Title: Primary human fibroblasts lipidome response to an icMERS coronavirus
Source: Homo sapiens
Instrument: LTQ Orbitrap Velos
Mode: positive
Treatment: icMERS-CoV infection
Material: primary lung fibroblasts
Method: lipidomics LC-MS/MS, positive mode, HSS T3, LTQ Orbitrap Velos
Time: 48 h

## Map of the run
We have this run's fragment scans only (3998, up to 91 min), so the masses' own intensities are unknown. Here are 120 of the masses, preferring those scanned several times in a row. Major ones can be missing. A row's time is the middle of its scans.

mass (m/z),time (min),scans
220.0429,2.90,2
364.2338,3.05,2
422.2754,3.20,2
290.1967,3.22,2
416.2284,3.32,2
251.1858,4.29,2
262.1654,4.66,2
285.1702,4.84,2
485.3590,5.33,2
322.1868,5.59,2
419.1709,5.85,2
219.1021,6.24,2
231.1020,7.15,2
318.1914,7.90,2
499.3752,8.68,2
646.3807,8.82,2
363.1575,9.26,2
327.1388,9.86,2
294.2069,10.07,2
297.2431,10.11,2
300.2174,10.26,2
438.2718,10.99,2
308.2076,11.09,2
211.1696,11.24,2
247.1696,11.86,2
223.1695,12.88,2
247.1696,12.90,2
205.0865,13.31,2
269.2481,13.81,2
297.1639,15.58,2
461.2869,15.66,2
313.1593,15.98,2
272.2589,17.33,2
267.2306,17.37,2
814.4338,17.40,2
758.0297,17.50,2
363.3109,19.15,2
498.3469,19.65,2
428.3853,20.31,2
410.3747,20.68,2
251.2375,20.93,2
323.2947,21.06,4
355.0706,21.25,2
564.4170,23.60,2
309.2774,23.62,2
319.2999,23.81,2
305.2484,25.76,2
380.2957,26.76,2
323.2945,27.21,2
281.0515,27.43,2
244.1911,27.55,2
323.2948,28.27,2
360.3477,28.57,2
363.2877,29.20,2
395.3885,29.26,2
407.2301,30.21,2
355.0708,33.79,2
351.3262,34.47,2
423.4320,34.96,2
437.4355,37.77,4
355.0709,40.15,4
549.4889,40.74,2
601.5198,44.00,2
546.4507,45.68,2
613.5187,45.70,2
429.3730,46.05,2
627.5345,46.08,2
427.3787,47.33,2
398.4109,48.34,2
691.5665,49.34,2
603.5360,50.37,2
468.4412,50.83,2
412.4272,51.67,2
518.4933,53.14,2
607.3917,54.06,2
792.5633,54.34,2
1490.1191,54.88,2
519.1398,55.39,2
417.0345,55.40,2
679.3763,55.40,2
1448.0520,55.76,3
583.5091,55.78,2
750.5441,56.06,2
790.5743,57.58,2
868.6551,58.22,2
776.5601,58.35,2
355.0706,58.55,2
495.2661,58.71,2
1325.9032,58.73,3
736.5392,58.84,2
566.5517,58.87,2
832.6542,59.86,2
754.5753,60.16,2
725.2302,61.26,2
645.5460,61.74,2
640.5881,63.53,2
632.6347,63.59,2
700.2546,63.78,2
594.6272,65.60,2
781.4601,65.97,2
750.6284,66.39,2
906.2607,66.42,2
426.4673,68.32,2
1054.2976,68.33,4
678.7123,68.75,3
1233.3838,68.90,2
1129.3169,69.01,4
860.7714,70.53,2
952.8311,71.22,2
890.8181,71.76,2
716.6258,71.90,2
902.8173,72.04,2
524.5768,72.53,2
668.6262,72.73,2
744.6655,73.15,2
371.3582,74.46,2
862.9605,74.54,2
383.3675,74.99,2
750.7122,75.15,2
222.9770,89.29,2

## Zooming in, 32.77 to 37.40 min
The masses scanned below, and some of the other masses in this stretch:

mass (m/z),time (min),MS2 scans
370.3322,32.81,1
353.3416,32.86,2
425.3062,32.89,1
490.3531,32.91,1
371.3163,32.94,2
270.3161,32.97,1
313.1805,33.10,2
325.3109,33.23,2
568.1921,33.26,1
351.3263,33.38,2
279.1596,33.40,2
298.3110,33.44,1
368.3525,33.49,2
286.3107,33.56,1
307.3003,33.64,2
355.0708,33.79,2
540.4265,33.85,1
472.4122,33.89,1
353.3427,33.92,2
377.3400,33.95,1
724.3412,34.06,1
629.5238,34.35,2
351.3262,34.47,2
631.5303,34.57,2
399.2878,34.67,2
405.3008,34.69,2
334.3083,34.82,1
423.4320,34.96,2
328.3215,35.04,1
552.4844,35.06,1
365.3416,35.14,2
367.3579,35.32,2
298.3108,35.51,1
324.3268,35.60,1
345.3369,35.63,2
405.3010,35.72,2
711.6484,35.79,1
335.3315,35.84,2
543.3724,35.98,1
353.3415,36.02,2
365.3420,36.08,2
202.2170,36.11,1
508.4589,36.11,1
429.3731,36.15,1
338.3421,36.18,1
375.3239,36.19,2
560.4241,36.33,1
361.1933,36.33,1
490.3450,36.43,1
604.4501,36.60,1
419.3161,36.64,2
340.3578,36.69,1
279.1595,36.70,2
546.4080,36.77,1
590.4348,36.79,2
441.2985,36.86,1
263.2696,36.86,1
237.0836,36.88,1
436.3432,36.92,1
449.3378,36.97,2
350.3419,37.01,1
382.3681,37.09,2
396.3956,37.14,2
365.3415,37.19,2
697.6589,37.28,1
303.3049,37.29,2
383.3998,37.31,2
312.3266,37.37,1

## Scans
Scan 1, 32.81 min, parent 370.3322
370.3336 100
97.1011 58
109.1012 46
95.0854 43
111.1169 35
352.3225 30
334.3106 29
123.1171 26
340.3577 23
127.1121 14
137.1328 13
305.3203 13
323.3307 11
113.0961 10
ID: Ion C22H44NO3+, likely [M+H]+ of C22H43NO3; structure open. Estimated probability 0.95.
Assigned peaks: 95.0854 = C7H11+; 97.1011 = C7H13+; 109.1012 = C8H13+; 111.1169 = C8H15+; 113.0961 = C7H13O+; 123.1171 = C9H15+; 127.1121 = C8H15O+; 137.1328 = C10H17+; 334.3106 = C22H40NO+ loss of 2 H2O; 352.3225 = C22H42NO2+ loss of H2O; 370.3336 = precursor

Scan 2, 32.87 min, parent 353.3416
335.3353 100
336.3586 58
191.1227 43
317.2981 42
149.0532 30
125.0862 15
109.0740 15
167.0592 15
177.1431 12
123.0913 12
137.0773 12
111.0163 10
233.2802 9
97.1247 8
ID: The ion is C23H45O2+. A better scan would help confirm this. Some main peaks are unassigned, so the spectrum may be mixed.

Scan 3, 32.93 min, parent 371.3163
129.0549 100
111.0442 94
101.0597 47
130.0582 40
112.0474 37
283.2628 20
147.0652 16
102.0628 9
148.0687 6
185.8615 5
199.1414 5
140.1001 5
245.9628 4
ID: [M+H]+ of C22H42O4; best candidate, uncertain: Di(2-ethylhexyl) adipate, CCCCC(CC)COC(=O)CCCCC(=O)OCC(CC)CCCC. Estimated probability 0.61. Class: Fatty Acyls.
Assigned peaks: 101.0597 = C5H9O2+; 111.0442 = C6H7O2+; 129.0549 = C6H9O3+; 147.0652 = C6H11O4+; 283.2628 = C18H35O2+ loss of C4H8O2
Possible structures for C22H42O4 [M+H]+ (probability): Di(2-ethylhexyl) adipate, CCCCC(CC)COC(=O)CCCCC(=O)OCC(CC)CCCC (0.61); Dioctyl adipate, CCCCCCCCOC(=O)CCCCC(=O)OCCCCCCCC (0.08); not listed (0.31)

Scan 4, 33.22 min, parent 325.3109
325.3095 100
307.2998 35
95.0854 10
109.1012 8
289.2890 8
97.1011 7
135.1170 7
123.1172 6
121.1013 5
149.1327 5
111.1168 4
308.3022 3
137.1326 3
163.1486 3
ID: Ion C21H41O2+, likely [M+H]+ of C21H40O2; structure open. Estimated probability 0.93. Class: Fatty Acyls.
Assigned peaks: 95.0854 = C7H11+; 97.1011 = C7H13+; 109.1012 = C8H13+; 111.1168 = C8H15+; 121.1013 = C9H13+; 123.1172 = C9H15+; 135.1170 = C10H15+; 137.1326 = C10H17+ loss of C11H24O2; 149.1327 = C11H17+; 163.1486 = C12H19+; 289.2890 = C21H37+ loss of 2 H2O; 307.2998 = C21H39O+ loss of H2O; 325.3095 = precursor

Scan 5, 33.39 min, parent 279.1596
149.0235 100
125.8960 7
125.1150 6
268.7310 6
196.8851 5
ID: Ion C16H23O4+, likely [M+H]+ of C16H22O4; structure open. Estimated probability 0.78. Class: Benzene and substituted derivatives.
Assigned peaks: 149.0235 = C8H5O3+ loss of C8H18O
Possible structures for C16H22O4 [M+H]+ (probability): Dibutyl phthalate, CCCCOC(=O)c1ccccc1C(=O)OCCCC (0.30); Diisobutyl phthalate, CC(C)COC(=O)c1ccccc1C(=O)OCC(C)C (0.08); Octyl hydrogen phthalate, CCCCCCCCOC(=O)c1ccccc1C(=O)O (0.07); not listed (0.55)

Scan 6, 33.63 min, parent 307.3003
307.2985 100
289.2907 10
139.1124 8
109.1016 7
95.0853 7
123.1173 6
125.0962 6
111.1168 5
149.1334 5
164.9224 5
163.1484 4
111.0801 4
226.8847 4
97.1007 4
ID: The ion is C21H39O+. Estimated probability 0.99.
Assigned peaks: 95.0853 = C7H11+; 97.1007 = C7H13+; 109.1016 = C8H13+ loss of C13H26O; 111.0801 = C7H11O+ loss of C14H28; 111.1168 = C8H15+ loss of C13H24O; 123.1173 = C9H15+ loss of C12H24O; 125.0962 = C8H13O+ loss of C13H26; 139.1124 = C9H15O+ loss of C12H24; 149.1334 = C11H17+ loss of C10H22O; 163.1484 = C12H19+ loss of C9H20O; 307.2985 = precursor
Possible structures for C21H38O [M+H]+ (probability): 2-ethyl-3-[(2Z,5Z)-heptadeca-2,5-dienyl]oxirane, CCCCCCCCCCCC=CCC=CCC1OC1CC (0.07); 14-methylicos-4-en-1-yn-3-ol, C#CC(O)C=CCCCCCCCCC(C)CCCCCC (0.05); 2-[(Z)-pent-2-enyl]-3-[(Z)-tetradec-2-enyl]oxirane, CCC=CCC1OC1CC=CCCCCCCCCCCC (0.05); henicosa-6,8-dien-11-one, CCCCCC=CC=CCC(=O)CCCCCCCCCC (0.04); 14-methylicos-3-en-1-yn-5-ol, C#CC=CC(O)CCCCCCCCC(C)CCCCCC (0.04); not listed (0.75)

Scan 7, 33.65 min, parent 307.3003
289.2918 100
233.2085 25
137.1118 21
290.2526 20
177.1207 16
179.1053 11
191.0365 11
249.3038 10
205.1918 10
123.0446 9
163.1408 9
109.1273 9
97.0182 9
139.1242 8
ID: The ion is C21H39O+. A better scan would help confirm this. Some main peaks are unassigned, so the spectrum may be mixed.

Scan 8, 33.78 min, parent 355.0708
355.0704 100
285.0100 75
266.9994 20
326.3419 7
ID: Likely siloxane background ion. Estimated probability 0.95.

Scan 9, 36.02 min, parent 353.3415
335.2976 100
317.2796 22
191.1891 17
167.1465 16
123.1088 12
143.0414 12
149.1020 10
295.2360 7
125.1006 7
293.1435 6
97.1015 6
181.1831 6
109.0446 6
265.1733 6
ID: The ion is C23H45O2+. A better scan would help confirm this. Some main peaks are unassigned, so the spectrum may be mixed.

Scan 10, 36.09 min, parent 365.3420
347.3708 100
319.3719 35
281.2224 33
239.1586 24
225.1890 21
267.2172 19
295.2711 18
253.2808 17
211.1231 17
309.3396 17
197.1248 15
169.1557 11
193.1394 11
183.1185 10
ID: The ion is C24H45O2+. A better scan would help confirm this. Some main peaks are unassigned, so the spectrum may be mixed.

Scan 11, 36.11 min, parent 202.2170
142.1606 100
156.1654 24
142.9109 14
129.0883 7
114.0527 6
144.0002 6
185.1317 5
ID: Tentative composition C12H28NO+. Some main peaks are unassigned, so the spectrum may be mixed.

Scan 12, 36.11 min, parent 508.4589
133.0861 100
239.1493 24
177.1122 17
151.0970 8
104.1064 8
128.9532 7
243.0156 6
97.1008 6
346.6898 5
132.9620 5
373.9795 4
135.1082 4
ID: [M+NH4]+ of C28H58O6; a weak lead is 2-[2-[2-[2-(2-octadecoxyethoxy)ethoxy]ethoxy]ethoxy]ethanol, CCCCCCCCCCCCCCCCCCOCCOCCOCCOCCOCCO or something close to it. Estimated probability 0.52. Class: Organooxygen compounds.
Assigned peaks: 97.1008 = C7H13+; 151.0970 = C6H15O4+; 239.1493 = C10H23O6+
Possible structures for C28H58O6 [M+NH4]+ (probability): 2-[2-[2-[2-(2-octadecoxyethoxy)ethoxy]ethoxy]ethoxy]ethanol, CCCCCCCCCCCCCCCCCCOCCOCCOCCOCCOCCO (0.36); CCCCCCCCCCCCCCCCCCC(O)COCCOCCOCCOCCO (0.03); not listed (0.61)

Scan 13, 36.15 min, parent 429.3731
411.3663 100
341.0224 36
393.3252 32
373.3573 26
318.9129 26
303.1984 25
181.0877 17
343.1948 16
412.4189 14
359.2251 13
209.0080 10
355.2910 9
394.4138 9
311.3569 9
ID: The ion is C29H49O2+. A better scan would help confirm this. Some main peaks are unassigned, so the spectrum may be mixed.

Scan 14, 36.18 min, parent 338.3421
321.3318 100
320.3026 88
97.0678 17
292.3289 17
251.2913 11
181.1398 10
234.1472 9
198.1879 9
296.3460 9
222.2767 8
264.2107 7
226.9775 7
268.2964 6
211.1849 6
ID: The ion is C22H44NO+. A better scan would help confirm this. Some main peaks are unassigned, so the spectrum may be mixed.

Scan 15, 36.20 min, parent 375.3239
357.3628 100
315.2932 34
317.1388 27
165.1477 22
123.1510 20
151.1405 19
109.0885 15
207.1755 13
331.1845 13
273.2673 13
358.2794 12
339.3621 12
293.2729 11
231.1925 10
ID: Tentative composition C23H44NaO2+. This ion alone may not settle the call. Some main peaks are unassigned, so the spectrum may be mixed.

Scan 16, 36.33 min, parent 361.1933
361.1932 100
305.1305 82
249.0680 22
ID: Tentative composition C21H30O3P+. Estimated probability 0.63. Class: Benzene and substituted derivatives.
Assigned peaks: 249.0680 = C13H14O3P+ loss of C8H16; 305.1305 = C17H22O3P+ loss of C4H8; 361.1932 = precursor
Possible structures for C21H29O3P [M+H]+ (probability): CC(C)(C)c1ccc(OP(C)(=O)Oc2ccc(C(C)(C)C)cc2)cc1 (0.12); CC(C)(C)c1ccccc1OP(C)(=O)Oc1ccccc1C(C)(C)C (in silico) (0.03); not listed (0.85)

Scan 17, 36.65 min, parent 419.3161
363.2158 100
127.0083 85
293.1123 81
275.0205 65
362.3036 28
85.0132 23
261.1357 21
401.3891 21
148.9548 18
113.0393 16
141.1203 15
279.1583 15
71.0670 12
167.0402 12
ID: Tentative composition C26H43O4+. Some main peaks are unassigned, so the spectrum may be mixed.

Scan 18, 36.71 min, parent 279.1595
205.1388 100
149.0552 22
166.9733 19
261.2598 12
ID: The ion is C16H23O4+. A better scan would help confirm this. Some main peaks are unassigned, so the spectrum may be mixed.

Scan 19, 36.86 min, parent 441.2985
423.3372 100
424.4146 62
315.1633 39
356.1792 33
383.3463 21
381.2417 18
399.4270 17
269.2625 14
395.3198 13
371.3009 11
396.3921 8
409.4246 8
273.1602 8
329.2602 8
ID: Tentative composition C26H42NaO4+. This ion alone may not settle the call. Some main peaks are unassigned, so the spectrum may be mixed.

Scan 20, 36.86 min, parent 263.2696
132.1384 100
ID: Tentative composition C14H35N2O2+. Estimated probability 0.74.
Assigned peaks: 132.1384 = C7H18NO+ loss of C7H17NO

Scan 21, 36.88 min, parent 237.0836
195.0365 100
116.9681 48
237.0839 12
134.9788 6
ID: Likely inorganic or metal-containing ion. Estimated probability 0.93.

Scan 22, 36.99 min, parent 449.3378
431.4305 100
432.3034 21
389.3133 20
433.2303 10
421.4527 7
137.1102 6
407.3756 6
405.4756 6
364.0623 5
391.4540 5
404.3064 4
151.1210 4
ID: Tentative composition C26H45N2O4+. A better scan would help confirm this. Some main peaks are unassigned, so the spectrum may be mixed.

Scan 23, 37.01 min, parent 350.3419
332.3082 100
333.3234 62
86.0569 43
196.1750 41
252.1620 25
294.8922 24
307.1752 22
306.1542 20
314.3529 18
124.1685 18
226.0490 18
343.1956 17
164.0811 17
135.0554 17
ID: Tentative composition C23H44NO+. Some main peaks are unassigned, so the spectrum may be mixed.

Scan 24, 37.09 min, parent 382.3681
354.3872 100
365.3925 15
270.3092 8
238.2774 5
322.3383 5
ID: Tentative composition C24H48NO2+. Some main peaks are unassigned, so the spectrum may be mixed.

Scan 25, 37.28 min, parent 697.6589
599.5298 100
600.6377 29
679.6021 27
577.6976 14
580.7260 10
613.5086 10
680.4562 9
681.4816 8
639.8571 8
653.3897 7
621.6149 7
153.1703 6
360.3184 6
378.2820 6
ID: The ion is C44H86N2NaO2+. This ion alone may not settle the call. Some main peaks are unassigned, so the spectrum may be mixed.

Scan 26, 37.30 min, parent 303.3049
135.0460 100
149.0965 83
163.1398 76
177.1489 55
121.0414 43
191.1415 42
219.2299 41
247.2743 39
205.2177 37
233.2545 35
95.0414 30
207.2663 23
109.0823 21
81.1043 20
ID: The ion is C22H39+. A better scan would help confirm this. Some main peaks are unassigned, so the spectrum may be mixed.

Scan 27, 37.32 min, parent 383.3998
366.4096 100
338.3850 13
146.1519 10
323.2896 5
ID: The ion is C24H51N2O+. A better scan would help confirm this. Some main peaks are unassigned, so the spectrum may be mixed.

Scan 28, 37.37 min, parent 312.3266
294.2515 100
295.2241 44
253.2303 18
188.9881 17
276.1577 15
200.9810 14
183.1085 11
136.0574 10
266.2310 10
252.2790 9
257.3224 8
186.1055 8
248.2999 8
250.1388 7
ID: Tentative composition C20H42NO+. Some main peaks are unassigned, so the spectrum may be mixed.

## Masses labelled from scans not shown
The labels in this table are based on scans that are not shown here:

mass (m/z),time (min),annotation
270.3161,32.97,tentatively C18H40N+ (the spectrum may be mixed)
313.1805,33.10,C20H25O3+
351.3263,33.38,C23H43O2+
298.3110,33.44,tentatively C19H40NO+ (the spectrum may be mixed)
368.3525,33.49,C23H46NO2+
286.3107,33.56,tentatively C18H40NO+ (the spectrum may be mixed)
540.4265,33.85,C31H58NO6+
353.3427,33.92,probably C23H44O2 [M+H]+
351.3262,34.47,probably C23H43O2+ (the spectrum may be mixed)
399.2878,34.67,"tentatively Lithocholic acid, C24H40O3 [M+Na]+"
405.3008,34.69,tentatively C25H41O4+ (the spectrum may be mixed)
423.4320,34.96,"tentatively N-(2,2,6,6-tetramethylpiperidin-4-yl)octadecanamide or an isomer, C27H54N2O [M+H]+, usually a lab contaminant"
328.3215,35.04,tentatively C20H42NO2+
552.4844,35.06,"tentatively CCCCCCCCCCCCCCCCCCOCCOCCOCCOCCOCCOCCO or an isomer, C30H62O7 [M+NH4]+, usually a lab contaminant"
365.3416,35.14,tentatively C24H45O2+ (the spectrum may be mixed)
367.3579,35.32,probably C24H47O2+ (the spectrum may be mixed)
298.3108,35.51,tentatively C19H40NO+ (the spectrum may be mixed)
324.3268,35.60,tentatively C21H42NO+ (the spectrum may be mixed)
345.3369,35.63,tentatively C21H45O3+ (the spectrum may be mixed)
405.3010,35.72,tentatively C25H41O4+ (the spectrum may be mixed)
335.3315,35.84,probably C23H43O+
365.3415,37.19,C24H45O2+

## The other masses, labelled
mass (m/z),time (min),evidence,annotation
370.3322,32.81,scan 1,probably C22H43NO3 [M+H]+
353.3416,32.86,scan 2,probably C23H45O2+ (the spectrum may be mixed)
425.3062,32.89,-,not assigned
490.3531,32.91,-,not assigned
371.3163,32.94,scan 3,"tentatively Di(2-ethylhexyl) adipate, C22H42O4 [M+H]+, usually a lab contaminant"
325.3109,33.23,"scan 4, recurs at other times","probably C21H40O2 [M+H]+ (perhaps background, or a peak's tail)"
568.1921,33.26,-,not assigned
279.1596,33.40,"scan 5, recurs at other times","probably C16H22O4 [M+H]+ (perhaps background, or a peak's tail)"
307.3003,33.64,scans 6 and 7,C21H39O+
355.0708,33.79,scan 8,probably a siloxane background ion
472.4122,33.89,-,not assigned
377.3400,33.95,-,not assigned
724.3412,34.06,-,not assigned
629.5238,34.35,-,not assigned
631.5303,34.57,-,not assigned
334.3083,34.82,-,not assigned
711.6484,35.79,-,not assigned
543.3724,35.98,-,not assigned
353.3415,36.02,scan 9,probably C23H45O2+ (the spectrum may be mixed)
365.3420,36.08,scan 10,probably C24H45O2+ (the spectrum may be mixed)
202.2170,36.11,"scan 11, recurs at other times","tentatively C12H28NO+ (the spectrum may be mixed) (perhaps background, or a peak's tail)"
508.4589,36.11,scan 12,"tentatively 2-[2-[2-[2-(2-octadecoxyethoxy)ethoxy]ethoxy]ethoxy]ethanol or an isomer, C28H58O6 [M+NH4]+, usually a lab contaminant"
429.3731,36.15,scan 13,probably C29H49O2+ (the spectrum may be mixed)
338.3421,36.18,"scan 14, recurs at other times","probably C22H44NO+ (the spectrum may be mixed) (perhaps background, or a peak's tail)"
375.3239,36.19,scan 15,tentatively C23H44NaO2+ (the spectrum may be mixed)
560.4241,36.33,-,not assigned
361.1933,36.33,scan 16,tentatively C21H30O3P+
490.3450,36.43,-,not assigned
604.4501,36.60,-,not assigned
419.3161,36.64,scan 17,tentatively C26H43O4+ (the spectrum may be mixed)
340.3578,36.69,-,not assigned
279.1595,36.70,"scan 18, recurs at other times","probably C16H23O4+ (the spectrum may be mixed) (perhaps background, or a peak's tail)"
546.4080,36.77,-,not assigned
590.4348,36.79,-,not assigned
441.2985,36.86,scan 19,tentatively C26H42NaO4+ (the spectrum may be mixed)
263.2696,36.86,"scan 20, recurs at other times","tentatively C14H35N2O2+ (perhaps background, or a peak's tail)"
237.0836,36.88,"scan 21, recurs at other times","probably an inorganic or metal-containing ion (perhaps background, or a peak's tail)"
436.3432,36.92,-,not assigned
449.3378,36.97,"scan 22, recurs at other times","tentatively C26H45N2O4+ (the spectrum may be mixed) (perhaps background, or a peak's tail)"
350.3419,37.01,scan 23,tentatively C23H44NO+ (the spectrum may be mixed)
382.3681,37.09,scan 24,tentatively C24H48NO2+ (the spectrum may be mixed)
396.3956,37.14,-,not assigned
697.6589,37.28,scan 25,probably C44H86N2NaO2+ (the spectrum may be mixed)
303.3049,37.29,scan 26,probably C22H39+ (the spectrum may be mixed)
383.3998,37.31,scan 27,probably C24H51N2O+ (the spectrum may be mixed)
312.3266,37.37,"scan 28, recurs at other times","tentatively C20H42NO+ (the spectrum may be mixed) (perhaps background, or a peak's tail)"